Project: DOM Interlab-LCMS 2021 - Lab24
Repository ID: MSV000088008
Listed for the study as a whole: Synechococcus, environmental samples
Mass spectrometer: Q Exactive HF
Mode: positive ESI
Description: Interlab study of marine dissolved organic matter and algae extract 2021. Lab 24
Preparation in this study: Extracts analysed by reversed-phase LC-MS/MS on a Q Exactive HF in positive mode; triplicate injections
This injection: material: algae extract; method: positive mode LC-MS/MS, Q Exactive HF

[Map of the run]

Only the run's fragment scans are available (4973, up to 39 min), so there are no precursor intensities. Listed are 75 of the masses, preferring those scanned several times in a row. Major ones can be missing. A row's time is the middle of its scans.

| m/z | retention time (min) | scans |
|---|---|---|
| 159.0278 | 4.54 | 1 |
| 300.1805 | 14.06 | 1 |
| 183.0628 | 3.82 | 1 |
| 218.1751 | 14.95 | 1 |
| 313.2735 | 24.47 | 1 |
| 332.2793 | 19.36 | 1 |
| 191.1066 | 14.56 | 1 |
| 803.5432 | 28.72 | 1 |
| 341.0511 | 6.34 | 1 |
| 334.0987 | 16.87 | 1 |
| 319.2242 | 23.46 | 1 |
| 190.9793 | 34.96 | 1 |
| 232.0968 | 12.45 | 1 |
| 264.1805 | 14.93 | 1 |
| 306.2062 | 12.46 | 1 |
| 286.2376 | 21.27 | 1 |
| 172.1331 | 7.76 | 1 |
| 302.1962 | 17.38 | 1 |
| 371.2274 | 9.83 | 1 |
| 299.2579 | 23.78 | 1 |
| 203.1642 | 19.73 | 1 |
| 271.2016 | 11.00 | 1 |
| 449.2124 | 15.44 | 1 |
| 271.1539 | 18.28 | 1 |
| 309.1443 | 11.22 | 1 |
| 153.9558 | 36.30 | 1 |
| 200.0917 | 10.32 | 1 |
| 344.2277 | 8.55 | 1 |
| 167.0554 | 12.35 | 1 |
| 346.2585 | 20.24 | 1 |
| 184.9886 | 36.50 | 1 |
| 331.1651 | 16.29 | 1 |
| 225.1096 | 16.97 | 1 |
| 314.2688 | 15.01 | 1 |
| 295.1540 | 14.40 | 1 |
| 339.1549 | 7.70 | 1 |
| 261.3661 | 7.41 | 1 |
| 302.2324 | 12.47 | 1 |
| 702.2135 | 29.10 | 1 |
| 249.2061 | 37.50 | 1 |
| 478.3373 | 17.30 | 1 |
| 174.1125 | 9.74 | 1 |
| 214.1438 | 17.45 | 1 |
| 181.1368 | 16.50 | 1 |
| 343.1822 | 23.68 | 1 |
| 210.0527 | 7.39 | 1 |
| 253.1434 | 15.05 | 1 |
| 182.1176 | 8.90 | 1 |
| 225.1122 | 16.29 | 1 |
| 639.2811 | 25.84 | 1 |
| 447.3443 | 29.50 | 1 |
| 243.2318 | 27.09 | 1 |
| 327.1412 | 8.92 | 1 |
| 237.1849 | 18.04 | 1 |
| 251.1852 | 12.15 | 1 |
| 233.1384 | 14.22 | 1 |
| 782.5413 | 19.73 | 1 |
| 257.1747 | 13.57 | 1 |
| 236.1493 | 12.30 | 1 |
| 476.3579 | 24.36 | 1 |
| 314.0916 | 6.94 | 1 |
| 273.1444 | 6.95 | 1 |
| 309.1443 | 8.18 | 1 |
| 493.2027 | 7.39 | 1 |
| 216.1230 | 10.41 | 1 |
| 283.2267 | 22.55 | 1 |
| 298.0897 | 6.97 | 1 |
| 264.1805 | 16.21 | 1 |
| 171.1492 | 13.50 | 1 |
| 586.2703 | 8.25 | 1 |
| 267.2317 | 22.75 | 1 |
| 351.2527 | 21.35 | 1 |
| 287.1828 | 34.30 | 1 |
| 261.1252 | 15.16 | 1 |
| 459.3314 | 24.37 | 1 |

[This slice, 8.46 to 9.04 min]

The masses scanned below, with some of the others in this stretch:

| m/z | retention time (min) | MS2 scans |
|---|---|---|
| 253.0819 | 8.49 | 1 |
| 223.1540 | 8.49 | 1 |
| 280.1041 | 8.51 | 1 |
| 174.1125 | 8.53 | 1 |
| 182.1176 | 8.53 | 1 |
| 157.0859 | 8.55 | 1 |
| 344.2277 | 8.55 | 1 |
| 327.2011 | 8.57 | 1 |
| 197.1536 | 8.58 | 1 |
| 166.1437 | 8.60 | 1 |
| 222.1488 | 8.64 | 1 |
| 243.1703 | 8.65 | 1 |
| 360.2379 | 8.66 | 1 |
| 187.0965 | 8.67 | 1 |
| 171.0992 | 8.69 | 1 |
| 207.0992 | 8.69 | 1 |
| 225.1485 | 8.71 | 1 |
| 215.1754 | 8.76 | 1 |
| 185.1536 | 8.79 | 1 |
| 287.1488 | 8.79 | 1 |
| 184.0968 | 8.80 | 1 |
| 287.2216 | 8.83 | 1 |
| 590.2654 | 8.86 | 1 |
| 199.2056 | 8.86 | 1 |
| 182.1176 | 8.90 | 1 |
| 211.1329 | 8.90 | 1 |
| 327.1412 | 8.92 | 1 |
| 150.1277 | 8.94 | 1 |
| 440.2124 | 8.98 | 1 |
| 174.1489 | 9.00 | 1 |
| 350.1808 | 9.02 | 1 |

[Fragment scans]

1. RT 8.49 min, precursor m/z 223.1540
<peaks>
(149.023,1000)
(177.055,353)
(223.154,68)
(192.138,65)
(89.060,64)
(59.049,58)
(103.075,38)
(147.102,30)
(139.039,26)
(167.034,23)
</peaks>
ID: Ion C10H23O5+, likely [M+H]+ of C10H22O5; structure open. Some main peaks are unassigned, so the spectrum may be mixed.

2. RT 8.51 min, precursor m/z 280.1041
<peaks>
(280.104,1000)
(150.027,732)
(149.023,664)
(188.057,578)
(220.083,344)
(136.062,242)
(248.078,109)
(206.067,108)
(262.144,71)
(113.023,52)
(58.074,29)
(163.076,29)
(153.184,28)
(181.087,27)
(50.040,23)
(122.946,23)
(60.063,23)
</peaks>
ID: Ion C11H14N5O4+, likely [M+H]+ of C11H13N5O4; structure open. (p = 0.91). Class: Carboxylic acids and derivatives. A better scan would help confirm this.
Assigned peaks:
- m/z 113.023 C5H5O3+ (loss of C6H9N5O)
- m/z 136.062 C5H6N5+ (loss of C6H8O4)
- m/z 149.023 C8H5O3+ (loss of C3H9N5O)
- m/z 188.057 C8H6N5O+ (loss of C3H8O3)
- m/z 206.067 C8H8N5O2+ (loss of C3H6O2)
- m/z 220.083 C9H10N5O2+ (loss of C2H4O2)
- m/z 248.078 C10H10N5O3+ (loss of CH4O)
- m/z 280.104 C11H14N5O4+ precursor
Chance of each structure for C11H13N5O4 [M+H]+:
- COC(=O)CC(Nc1ncnc2nc[nH]c12)C(=O)OC (in silico), p=0.15
- not listed, p=0.85

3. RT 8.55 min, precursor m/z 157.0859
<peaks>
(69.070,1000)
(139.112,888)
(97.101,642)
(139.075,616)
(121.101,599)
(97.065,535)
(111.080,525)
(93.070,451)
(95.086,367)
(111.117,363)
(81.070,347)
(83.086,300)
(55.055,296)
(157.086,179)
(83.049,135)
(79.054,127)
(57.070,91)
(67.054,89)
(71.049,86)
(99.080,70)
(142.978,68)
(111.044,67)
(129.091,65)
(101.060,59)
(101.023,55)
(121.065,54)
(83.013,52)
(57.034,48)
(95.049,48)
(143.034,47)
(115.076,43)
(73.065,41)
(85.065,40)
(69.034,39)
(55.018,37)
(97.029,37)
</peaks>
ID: Ion C8H13O3+, likely [M+H]+ of C8H12O3; structure open. (p = 0.76).
Assigned peaks:
- m/z 55.055 C4H7+ (loss of C4H6O3)
- m/z 57.034 C3H5O+ (loss of C5H8O2)
- m/z 57.070 C4H9+ (loss of C4H4O3)
- m/z 67.054 C5H7+ (loss of C3H6O3)
- m/z 69.070 C5H9+ (loss of C3H4O3)
- m/z 71.049 C4H7O+ (loss of C4H6O2)
- m/z 73.065 C4H9O+ (loss of C4H4O2)
- m/z 79.054 C6H7+ (loss of C2H6O3)
- m/z 81.070 C6H9+ (loss of C2H4O3)
- m/z 83.013 C4H3O2+ (loss of C4H10O)
- m/z 83.049 C5H7O+ (loss of C3H6O2)
- m/z 83.086 C6H11+ (loss of C2H2O3)
- m/z 93.070 C7H9+ (loss of CH2O2 + H2O)
- m/z 95.049 C6H7O+ (loss of C2H6O2)
- m/z 95.086 C7H11+ (loss of CH2O3)
- m/z 97.065 C6H9O+ (loss of C2H4O2)
- m/z 99.080 C6H11O+ (loss of C2H2O2)
- m/z 101.023 C4H5O3+ (loss of C4H8)
- m/z 101.060 C5H9O2+ (loss of C3H4O)
- m/z 111.044 C6H7O2+ (loss of C2H6O)
- m/z 111.080 C7H11O+ (loss of CH2O2)
- m/z 115.076 C6H11O2+ (loss of C2H2O)
- m/z 121.065 C8H9O+ (loss of 2 H2O)
- m/z 129.091 C7H13O2+ (loss of CO)
- m/z 139.075 C8H11O2+ (loss of H2O)
- m/z 157.086 C8H13O3+ precursor

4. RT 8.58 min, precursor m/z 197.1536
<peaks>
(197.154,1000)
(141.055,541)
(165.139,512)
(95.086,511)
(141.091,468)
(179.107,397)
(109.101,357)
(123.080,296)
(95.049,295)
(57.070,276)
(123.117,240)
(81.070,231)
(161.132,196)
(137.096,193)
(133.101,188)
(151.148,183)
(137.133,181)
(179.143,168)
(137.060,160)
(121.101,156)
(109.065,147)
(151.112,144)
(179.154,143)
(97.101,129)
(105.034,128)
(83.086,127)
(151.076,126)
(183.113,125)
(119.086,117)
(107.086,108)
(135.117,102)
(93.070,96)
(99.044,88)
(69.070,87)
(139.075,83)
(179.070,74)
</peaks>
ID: The ion is C12H21O2+. (p = 1.00).
Assigned peaks:
- m/z 57.070 C4H9+ (loss of C8H12O2)
- m/z 69.070 C5H9+ (loss of C7H12O2)
- m/z 81.070 C6H9+ (loss of C6H12O2)
- m/z 83.086 C6H11+ (loss of C6H10O2)
- m/z 93.070 C7H9+ (loss of C5H12O2)
- m/z 95.049 C6H7O+ (loss of C6H14O)
- m/z 95.086 C7H11+ (loss of C5H10O2)
- m/z 97.101 C7H13+ (loss of C5H8O2)
- m/z 99.044 C5H7O2+ (loss of C7H14)
- m/z 107.086 C8H11+ (loss of C4H10O2)
- m/z 109.065 C7H9O+ (loss of C5H12O)
- m/z 109.101 C8H13+ (loss of C4H8O2)
- m/z 119.086 C9H11+
- m/z 123.080 C8H11O+ (loss of C4H10O)
- m/z 123.117 C9H15+ (loss of C3H6O2)
- m/z 133.101 C10H13+
- m/z 135.117 C10H15+ (loss of C2H6O2)
- m/z 137.096 C9H13O+ (loss of C3H8O)
- m/z 137.133 C10H17+ (loss of C2H4O2)
- m/z 139.075 C8H11O2+ (loss of C4H10)
- m/z 141.091 C8H13O2+ (loss of C4H8)
- m/z 151.112 C10H15O+ (loss of C2H6O)
- m/z 151.148 C11H19+ (loss of CH2O2)
- m/z 161.132 C12H17+ (loss of 2 H2O)
- m/z 179.143 C12H19O+ (loss of H2O)
- m/z 197.154 C12H21O2+ precursor

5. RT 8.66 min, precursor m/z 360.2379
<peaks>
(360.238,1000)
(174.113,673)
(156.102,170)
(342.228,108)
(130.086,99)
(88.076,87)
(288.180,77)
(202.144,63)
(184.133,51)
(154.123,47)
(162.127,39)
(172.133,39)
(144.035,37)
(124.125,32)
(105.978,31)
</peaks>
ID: Ion C18H34NO6+, likely [M+H]+ of C18H33NO6; structure open. (p = 0.84).
Assigned peaks:
- m/z 88.076 C4H10NO+
- m/z 105.978 CNO5+
- m/z 130.086 C6H12NO2+
- m/z 154.123 C9H16NO+
- m/z 156.102 C8H14NO2+
- m/z 162.127 C11H16N+
- m/z 172.133 C9H18NO2+ (loss of C9H16O4)
- m/z 174.113 C8H16NO3+ (loss of C10H18O3)
- m/z 184.133 C10H18NO2+ (loss of C8H16O4)
- m/z 202.144 C10H20NO3+ (loss of C8H14O3)
- m/z 288.180 C14H26NO5+ (loss of C4H8O)
- m/z 342.228 C18H32NO5+ (loss of H2O)
- m/z 360.238 C18H34NO6+ precursor

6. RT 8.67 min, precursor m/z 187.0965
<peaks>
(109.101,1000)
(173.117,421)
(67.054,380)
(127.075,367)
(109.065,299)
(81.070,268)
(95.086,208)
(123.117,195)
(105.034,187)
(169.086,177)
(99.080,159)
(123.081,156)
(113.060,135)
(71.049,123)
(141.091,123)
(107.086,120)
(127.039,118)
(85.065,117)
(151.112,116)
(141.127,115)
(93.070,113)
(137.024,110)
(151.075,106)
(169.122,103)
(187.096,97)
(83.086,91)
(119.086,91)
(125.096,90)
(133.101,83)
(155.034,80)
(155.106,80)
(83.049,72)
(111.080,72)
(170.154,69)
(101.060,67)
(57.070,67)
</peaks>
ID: Ion C9H15O4+, likely [M+H]+ of C9H14O4; structure open. (p = 0.92).
Assigned peaks:
- m/z 57.070 C4H9+ (loss of C5H6O4)
- m/z 67.054 C5H7+ (loss of C4H8O4)
- m/z 71.049 C4H7O+ (loss of C5H8O3)
- m/z 81.070 C6H9+ (loss of C3H6O4)
- m/z 83.049 C5H7O+ (loss of C4H8O3)
- m/z 83.086 C6H11+ (loss of C3H4O4)
- m/z 85.065 C5H9O+ (loss of C4H6O3)
- m/z 93.070 C7H9+ (loss of C2H6O4)
- m/z 95.086 C7H11+ (loss of C2H4O4)
- m/z 99.080 C6H11O+ (loss of C3H4O3)
- m/z 101.060 C5H9O2+ (loss of C4H6O2)
- m/z 105.034 C7H5O+
- m/z 107.086 C8H11+ (loss of CH4O4)
- m/z 109.065 C7H9O+ (loss of C2H6O3)
- m/z 109.101 C8H13+ (loss of CH2O4)
- m/z 111.080 C7H11O+ (loss of C2H4O3)
- m/z 113.060 C6H9O2+ (loss of C3H6O2)
- m/z 123.081 C8H11O+ (loss of CH2O2 + H2O)
- m/z 125.096 C8H13O+ (loss of CH2O3)
- m/z 127.039 C6H7O3+ (loss of C3H8O)
- m/z 127.075 C7H11O2+ (loss of C2H4O2)
- m/z 141.091 C8H13O2+ (loss of CH2O2)
- m/z 151.075 C9H11O2+ (loss of 2 H2O)
- m/z 169.086 C9H13O3+ (loss of H2O)
- m/z 187.096 C9H15O4+ precursor

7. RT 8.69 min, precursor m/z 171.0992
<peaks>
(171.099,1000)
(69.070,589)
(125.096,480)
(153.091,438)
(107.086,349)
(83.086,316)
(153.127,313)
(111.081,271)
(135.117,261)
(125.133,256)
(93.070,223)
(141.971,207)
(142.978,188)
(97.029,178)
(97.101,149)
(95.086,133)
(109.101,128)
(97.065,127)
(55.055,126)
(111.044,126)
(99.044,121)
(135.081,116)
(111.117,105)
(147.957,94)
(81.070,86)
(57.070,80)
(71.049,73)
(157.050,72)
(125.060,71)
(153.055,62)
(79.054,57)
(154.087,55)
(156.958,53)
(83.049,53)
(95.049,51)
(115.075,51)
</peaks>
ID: The ion is C7H16NaO3+. Another ion of the same compound would help confirm this.

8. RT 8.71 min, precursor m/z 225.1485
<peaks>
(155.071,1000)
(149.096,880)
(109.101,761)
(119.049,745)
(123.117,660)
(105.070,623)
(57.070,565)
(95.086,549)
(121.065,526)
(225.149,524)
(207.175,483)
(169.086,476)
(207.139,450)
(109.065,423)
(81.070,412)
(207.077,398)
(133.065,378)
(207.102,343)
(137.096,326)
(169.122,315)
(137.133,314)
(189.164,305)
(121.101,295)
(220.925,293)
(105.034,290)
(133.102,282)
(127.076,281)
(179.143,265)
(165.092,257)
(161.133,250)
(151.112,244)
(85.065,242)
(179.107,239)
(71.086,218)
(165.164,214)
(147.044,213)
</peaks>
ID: The ion is C13H21O3+. (p = 1.00).
Assigned peaks:
- m/z 57.070 C4H9+ (loss of C9H12O3)
- m/z 71.086 C5H11+ (loss of C8H10O3)
- m/z 81.070 C6H9+ (loss of C7H12O3)
- m/z 85.065 C5H9O+ (loss of C8H12O2)
- m/z 95.086 C7H11+ (loss of C6H10O3)
- m/z 105.034 C7H5O+
- m/z 105.070 C8H9+ (loss of C5H12O3)
- m/z 109.065 C7H9O+ (loss of C6H12O2)
- m/z 109.101 C8H13+ (loss of C5H8O3)
- m/z 119.049 C8H7O+
- m/z 121.065 C8H9O+ (loss of C5H12O2)
- m/z 123.117 C9H15+ (loss of C4H6O3)
- m/z 127.076 C7H11O2+ (loss of C6H10O)
- m/z 133.102 C10H13+ (loss of C3H8O3)
- m/z 137.096 C9H13O+ (loss of C4H8O2)
- m/z 137.133 C10H17+ (loss of C3H4O3)
- m/z 149.096 C10H13O+ (loss of C3H8O2)
- m/z 151.112 C10H15O+ (loss of C3H6O2)
- m/z 155.071 C8H11O3+ (loss of C5H10)
- m/z 161.133 C12H17+ (loss of CH2O2 + H2O)
- m/z 165.092 C10H13O2+ (loss of C3H8O)
- m/z 169.086 C9H13O3+ (loss of C4H8)
- m/z 169.122 C10H17O2+ (loss of C3H4O)
- m/z 179.107 C11H15O2+ (loss of C2H6O)
- m/z 179.143 C12H19O+ (loss of CH2O2)
- m/z 207.139 C13H19O2+ (loss of H2O)
- m/z 225.149 C13H21O3+ precursor

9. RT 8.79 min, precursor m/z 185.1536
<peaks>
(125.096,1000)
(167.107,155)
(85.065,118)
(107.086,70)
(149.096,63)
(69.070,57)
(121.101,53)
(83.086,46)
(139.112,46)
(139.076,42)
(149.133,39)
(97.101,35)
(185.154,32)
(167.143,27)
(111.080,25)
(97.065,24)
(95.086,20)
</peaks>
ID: The ion is C11H21O2+. (p = 1.00).
Assigned peaks:
- m/z 69.070 C5H9+ (loss of C6H12O2)
- m/z 83.086 C6H11+ (loss of C5H10O2)
- m/z 85.065 C5H9O+ (loss of C6H12O)
- m/z 107.086 C8H11+
- m/z 125.096 C8H13O+ (loss of C3H8O)
- m/z 139.112 C9H15O+ (loss of C2H6O)
- m/z 185.154 C11H21O2+ precursor

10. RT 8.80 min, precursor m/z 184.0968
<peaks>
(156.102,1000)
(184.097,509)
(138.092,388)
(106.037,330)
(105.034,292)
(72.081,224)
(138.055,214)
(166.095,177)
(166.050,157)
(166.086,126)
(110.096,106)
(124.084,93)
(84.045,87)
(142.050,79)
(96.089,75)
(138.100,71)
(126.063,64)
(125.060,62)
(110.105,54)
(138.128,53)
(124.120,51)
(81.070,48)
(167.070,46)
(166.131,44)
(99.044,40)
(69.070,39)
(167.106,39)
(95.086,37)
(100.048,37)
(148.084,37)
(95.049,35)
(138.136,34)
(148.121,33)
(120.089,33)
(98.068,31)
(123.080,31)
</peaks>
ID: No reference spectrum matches. No confident formula. Precursor loses H2O to 166.086, CO to 156.102, CH2O2 to 138.092, C2H6O to 138.055. Low-mass fragments fit 166.086 C9H12NO2+, 156.102 C8H14NO2+, 142.050 C6H8NO3+, 138.092 C8H12NO+, 138.055 C7H8NO2+, 125.060 C7H9O2+, 110.096 C7H12N+, 84.045 C4H6NO+, 72.081 C4H10N+.

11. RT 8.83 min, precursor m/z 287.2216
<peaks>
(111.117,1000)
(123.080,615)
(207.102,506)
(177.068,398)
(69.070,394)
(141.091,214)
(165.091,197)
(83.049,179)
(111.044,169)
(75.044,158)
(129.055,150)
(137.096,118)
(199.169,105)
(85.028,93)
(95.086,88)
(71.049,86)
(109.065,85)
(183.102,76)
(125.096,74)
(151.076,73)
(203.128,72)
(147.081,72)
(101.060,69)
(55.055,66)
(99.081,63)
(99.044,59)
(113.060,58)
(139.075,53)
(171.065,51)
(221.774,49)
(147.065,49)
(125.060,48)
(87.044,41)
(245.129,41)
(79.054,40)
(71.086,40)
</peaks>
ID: Ion C16H31O4+, likely [M+H]+ of C16H30O4; structure open. (p = 0.94).
Assigned peaks:
- m/z 55.055 C4H7+
- m/z 69.070 C5H9+
- m/z 71.049 C4H7O+
- m/z 75.044 C3H7O2+
- m/z 79.054 C6H7+
- m/z 83.049 C5H7O+
- m/z 85.028 C4H5O2+
- m/z 87.044 C4H7O2+
- m/z 95.086 C7H11+ (loss of C9H20O4)
- m/z 99.044 C5H7O2+ (loss of C11H24O2)
- m/z 99.081 C6H11O+ (loss of C10H20O3)
- m/z 101.060 C5H9O2+ (loss of C11H22O2)
- m/z 109.065 C7H9O+
- m/z 111.044 C6H7O2+
- m/z 111.117 C8H15+ (loss of C8H16O4)
- m/z 113.060 C6H9O2+ (loss of C10H22O2)
- m/z 123.080 C8H11O+
- m/z 125.060 C7H9O2+
- m/z 125.096 C8H13O+ (loss of C8H18O3)
- m/z 129.055 C6H9O3+ (loss of C10H22O)
- m/z 137.096 C9H13O+
- m/z 139.075 C8H11O2+
- m/z 141.091 C8H13O2+ (loss of C8H18O2)
- m/z 147.065 C6H11O4+ (loss of C10H20)
- m/z 147.081 C10H11O+
- m/z 151.076 C9H11O2+
- m/z 199.169 C12H23O2+ (loss of C4H8O2)
- m/z 203.128 C10H19O4+ (loss of C6H12)
Chance of each structure for C16H30O4 [M+H]+:
- 2,2,4-Trimethyl-1,3-pentadienol diisobutyrate, CC(C)C(=O)OCC(C)(C)C(OC(=O)C(C)C)C(C)C, p=0.18
- not listed, p=0.82

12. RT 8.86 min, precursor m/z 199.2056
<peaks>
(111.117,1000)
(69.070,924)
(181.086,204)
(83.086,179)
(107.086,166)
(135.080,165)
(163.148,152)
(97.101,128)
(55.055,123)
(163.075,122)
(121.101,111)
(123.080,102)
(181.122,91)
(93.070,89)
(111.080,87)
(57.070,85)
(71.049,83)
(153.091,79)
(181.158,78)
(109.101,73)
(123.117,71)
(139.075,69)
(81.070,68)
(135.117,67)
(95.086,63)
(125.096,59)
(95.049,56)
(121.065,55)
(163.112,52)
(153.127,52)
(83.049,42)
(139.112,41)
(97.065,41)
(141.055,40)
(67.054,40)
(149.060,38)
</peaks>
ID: Ion C13H27O+, likely [M+H]+ of C13H26O; structure open. (p = 0.96).
Assigned peaks:
- m/z 55.055 C4H7+ (loss of C9H20O)
- m/z 57.070 C4H9+ (loss of C9H18O)
- m/z 69.070 C5H9+ (loss of C8H18O)
- m/z 71.049 C4H7O+ (loss of C9H20)
- m/z 81.070 C6H9+
- m/z 83.086 C6H11+ (loss of C7H16O)
- m/z 95.086 C7H11+
- m/z 97.101 C7H13+ (loss of C6H14O)
- m/z 109.101 C8H13+
- m/z 111.117 C8H15+ (loss of C5H12O)

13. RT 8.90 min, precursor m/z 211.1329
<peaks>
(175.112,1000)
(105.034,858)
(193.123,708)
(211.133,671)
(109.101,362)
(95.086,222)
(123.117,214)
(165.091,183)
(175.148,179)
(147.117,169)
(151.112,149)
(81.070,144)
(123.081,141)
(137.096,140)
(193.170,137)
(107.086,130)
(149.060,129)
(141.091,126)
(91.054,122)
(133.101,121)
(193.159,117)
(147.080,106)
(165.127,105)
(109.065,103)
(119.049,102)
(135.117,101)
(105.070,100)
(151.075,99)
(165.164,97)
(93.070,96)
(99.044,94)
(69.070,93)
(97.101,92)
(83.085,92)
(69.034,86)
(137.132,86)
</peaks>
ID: The ion is C12H19O3+. (p = 1.00).
Assigned peaks:
- m/z 69.034 C4H5O+ (loss of C8H14O2)
- m/z 69.070 C5H9+ (loss of C7H10O3)
- m/z 81.070 C6H9+ (loss of C6H10O3)
- m/z 83.085 C6H11+ (loss of C6H8O3)
- m/z 91.054 C7H7+ (loss of C5H12O3)
- m/z 93.070 C7H9+ (loss of C5H10O3)
- m/z 95.086 C7H11+ (loss of C5H8O3)
- m/z 97.101 C7H13+ (loss of C5H6O3)
- m/z 99.044 C5H7O2+ (loss of C7H12O)
- m/z 105.034 C7H5O+
- m/z 105.070 C8H9+ (loss of C4H10O3)
- m/z 107.086 C8H11+ (loss of C4H8O3)
- m/z 109.065 C7H9O+ (loss of C5H10O2)
- m/z 109.101 C8H13+ (loss of C4H6O3)
- m/z 123.081 C8H11O+ (loss of C4H8O2)
- m/z 123.117 C9H15+ (loss of C3H4O3)
- m/z 133.101 C10H13+ (loss of C2H6O3)
- m/z 135.117 C10H15+ (loss of C2H4O3)
- m/z 137.096 C9H13O+ (loss of C3H6O2)
- m/z 137.132 C10H17+ (loss of C2H2O3)
- m/z 141.091 C8H13O2+ (loss of C4H6O)
- m/z 147.080 C10H11O+
- m/z 147.117 C11H15+ (loss of CH2O2 + H2O)
- m/z 149.060 C9H9O2+
- m/z 151.075 C9H11O2+ (loss of C3H8O)
- m/z 151.112 C10H15O+ (loss of C2H4O2)
- m/z 165.091 C10H13O2+ (loss of C2H6O)
- m/z 165.127 C11H17O+ (loss of CH2O2)
- m/z 175.112 C12H15O+ (loss of 2 H2O)
- m/z 193.123 C12H17O2+ (loss of H2O)
- m/z 211.133 C12H19O3+ precursor

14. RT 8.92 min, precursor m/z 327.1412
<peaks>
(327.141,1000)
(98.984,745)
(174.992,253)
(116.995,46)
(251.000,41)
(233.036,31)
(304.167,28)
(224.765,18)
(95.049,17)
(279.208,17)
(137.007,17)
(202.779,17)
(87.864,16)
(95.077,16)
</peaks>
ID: Ion formula probably C14H24NaO7+. This spectrum alone may not be enough to confirm it. (p = 0.74)

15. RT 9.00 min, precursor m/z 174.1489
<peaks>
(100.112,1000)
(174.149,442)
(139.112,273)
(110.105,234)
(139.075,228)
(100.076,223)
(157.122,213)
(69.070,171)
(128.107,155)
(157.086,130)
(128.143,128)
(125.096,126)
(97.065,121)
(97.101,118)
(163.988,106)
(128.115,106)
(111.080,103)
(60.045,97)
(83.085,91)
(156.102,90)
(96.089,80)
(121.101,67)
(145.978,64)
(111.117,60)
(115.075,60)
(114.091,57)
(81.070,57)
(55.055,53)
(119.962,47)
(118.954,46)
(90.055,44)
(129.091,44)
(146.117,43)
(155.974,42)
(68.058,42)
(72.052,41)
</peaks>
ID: The ion is C9H20NO2+. (p = 1.00).
Assigned peaks:
- m/z 55.055 C4H7+ (loss of C5H13NO2)
- m/z 60.045 C2H6NO+ (loss of C7H14O)
- m/z 69.070 C5H9+ (loss of C4H11NO2)
- m/z 81.070 C6H9+
- m/z 83.085 C6H11+ (loss of C3H9NO2)
- m/z 90.055 C3H8NO2+ (loss of C6H12)
- m/z 97.065 C6H9O+
- m/z 97.101 C7H13+ (loss of C2H7NO2)
- m/z 100.076 C5H10NO+ (loss of C4H10O)
- m/z 100.112 C6H14N+ (loss of C3H6O2)
- m/z 111.080 C7H11O+
- m/z 111.117 C8H15+ (loss of CH5NO2)
- m/z 114.091 C6H12NO+ (loss of C3H8O)
- m/z 115.075 C6H11O2+ (loss of C3H9N)
- m/z 125.096 C8H13O+
- m/z 128.107 C7H14NO+ (loss of C2H6O)
- m/z 128.143 C8H18N+ (loss of CH2O2)
- m/z 129.091 C7H13O2+ (loss of C2H7N)
- m/z 139.112 C9H15O+ (loss of H2O + NH3)
- m/z 146.117 C7H16NO2+ (loss of C2H4)
- m/z 157.122 C9H17O2+ (loss of NH3)
- m/z 174.149 C9H20NO2+ precursor

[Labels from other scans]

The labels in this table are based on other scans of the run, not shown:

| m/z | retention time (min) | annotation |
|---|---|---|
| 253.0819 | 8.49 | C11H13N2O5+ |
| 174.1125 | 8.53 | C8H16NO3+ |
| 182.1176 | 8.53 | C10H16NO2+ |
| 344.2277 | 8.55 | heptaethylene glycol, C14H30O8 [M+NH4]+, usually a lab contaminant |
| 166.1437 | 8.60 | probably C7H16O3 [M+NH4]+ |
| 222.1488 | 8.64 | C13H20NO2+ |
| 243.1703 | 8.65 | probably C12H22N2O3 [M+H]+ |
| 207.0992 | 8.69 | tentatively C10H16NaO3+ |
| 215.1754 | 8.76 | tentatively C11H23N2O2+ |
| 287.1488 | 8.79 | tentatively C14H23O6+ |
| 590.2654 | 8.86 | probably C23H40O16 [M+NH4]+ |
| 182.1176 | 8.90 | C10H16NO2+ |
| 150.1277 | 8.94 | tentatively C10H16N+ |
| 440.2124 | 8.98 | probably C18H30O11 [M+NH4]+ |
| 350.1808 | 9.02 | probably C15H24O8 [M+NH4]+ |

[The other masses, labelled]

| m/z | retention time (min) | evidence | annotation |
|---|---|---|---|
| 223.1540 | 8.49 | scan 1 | probably C10H22O5 [M+H]+ (the spectrum may be mixed) |
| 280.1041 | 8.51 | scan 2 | probably C11H13N5O4 [M+H]+ |
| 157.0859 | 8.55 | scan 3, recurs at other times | probably C8H12O3 [M+H]+ (perhaps background, or a peak's tail) |
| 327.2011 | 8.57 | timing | probably [M+H]+ of the molecule that gives 344.2277 (heptaethylene glycol), usually a lab contaminant |
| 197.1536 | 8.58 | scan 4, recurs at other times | C12H21O2+ (perhaps background, or a peak's tail) |
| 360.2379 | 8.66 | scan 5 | probably C18H33NO6 [M+H]+ |
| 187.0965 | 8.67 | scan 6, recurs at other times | probably C9H14O4 [M+H]+ (perhaps background, or a peak's tail) |
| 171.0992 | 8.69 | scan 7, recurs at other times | probably C7H16NaO3+ (perhaps background, or a peak's tail) |
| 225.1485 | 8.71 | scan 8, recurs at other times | C13H21O3+ (perhaps background, or a peak's tail) |
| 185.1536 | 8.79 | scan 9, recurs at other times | C11H21O2+ (perhaps background, or a peak's tail) |
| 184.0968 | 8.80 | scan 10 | unknown |
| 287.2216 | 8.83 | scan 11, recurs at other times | probably C16H30O4 [M+H]+ (perhaps background, or a peak's tail) |
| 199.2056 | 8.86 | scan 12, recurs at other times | probably C13H26O [M+H]+ (perhaps background, or a peak's tail) |
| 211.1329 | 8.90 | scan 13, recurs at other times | C12H19O3+ (perhaps background, or a peak's tail) |
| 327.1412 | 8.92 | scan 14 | tentatively C14H24NaO7+ |
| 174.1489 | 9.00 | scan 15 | C9H20NO2+ |

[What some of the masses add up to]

- At 8.55 min, 2 masses probably come from one molecule, heptaethylene glycol (C14H30O8), usually a lab contaminant: 344.2277 [M+NH4]+ and 327.2011 [M+H]+.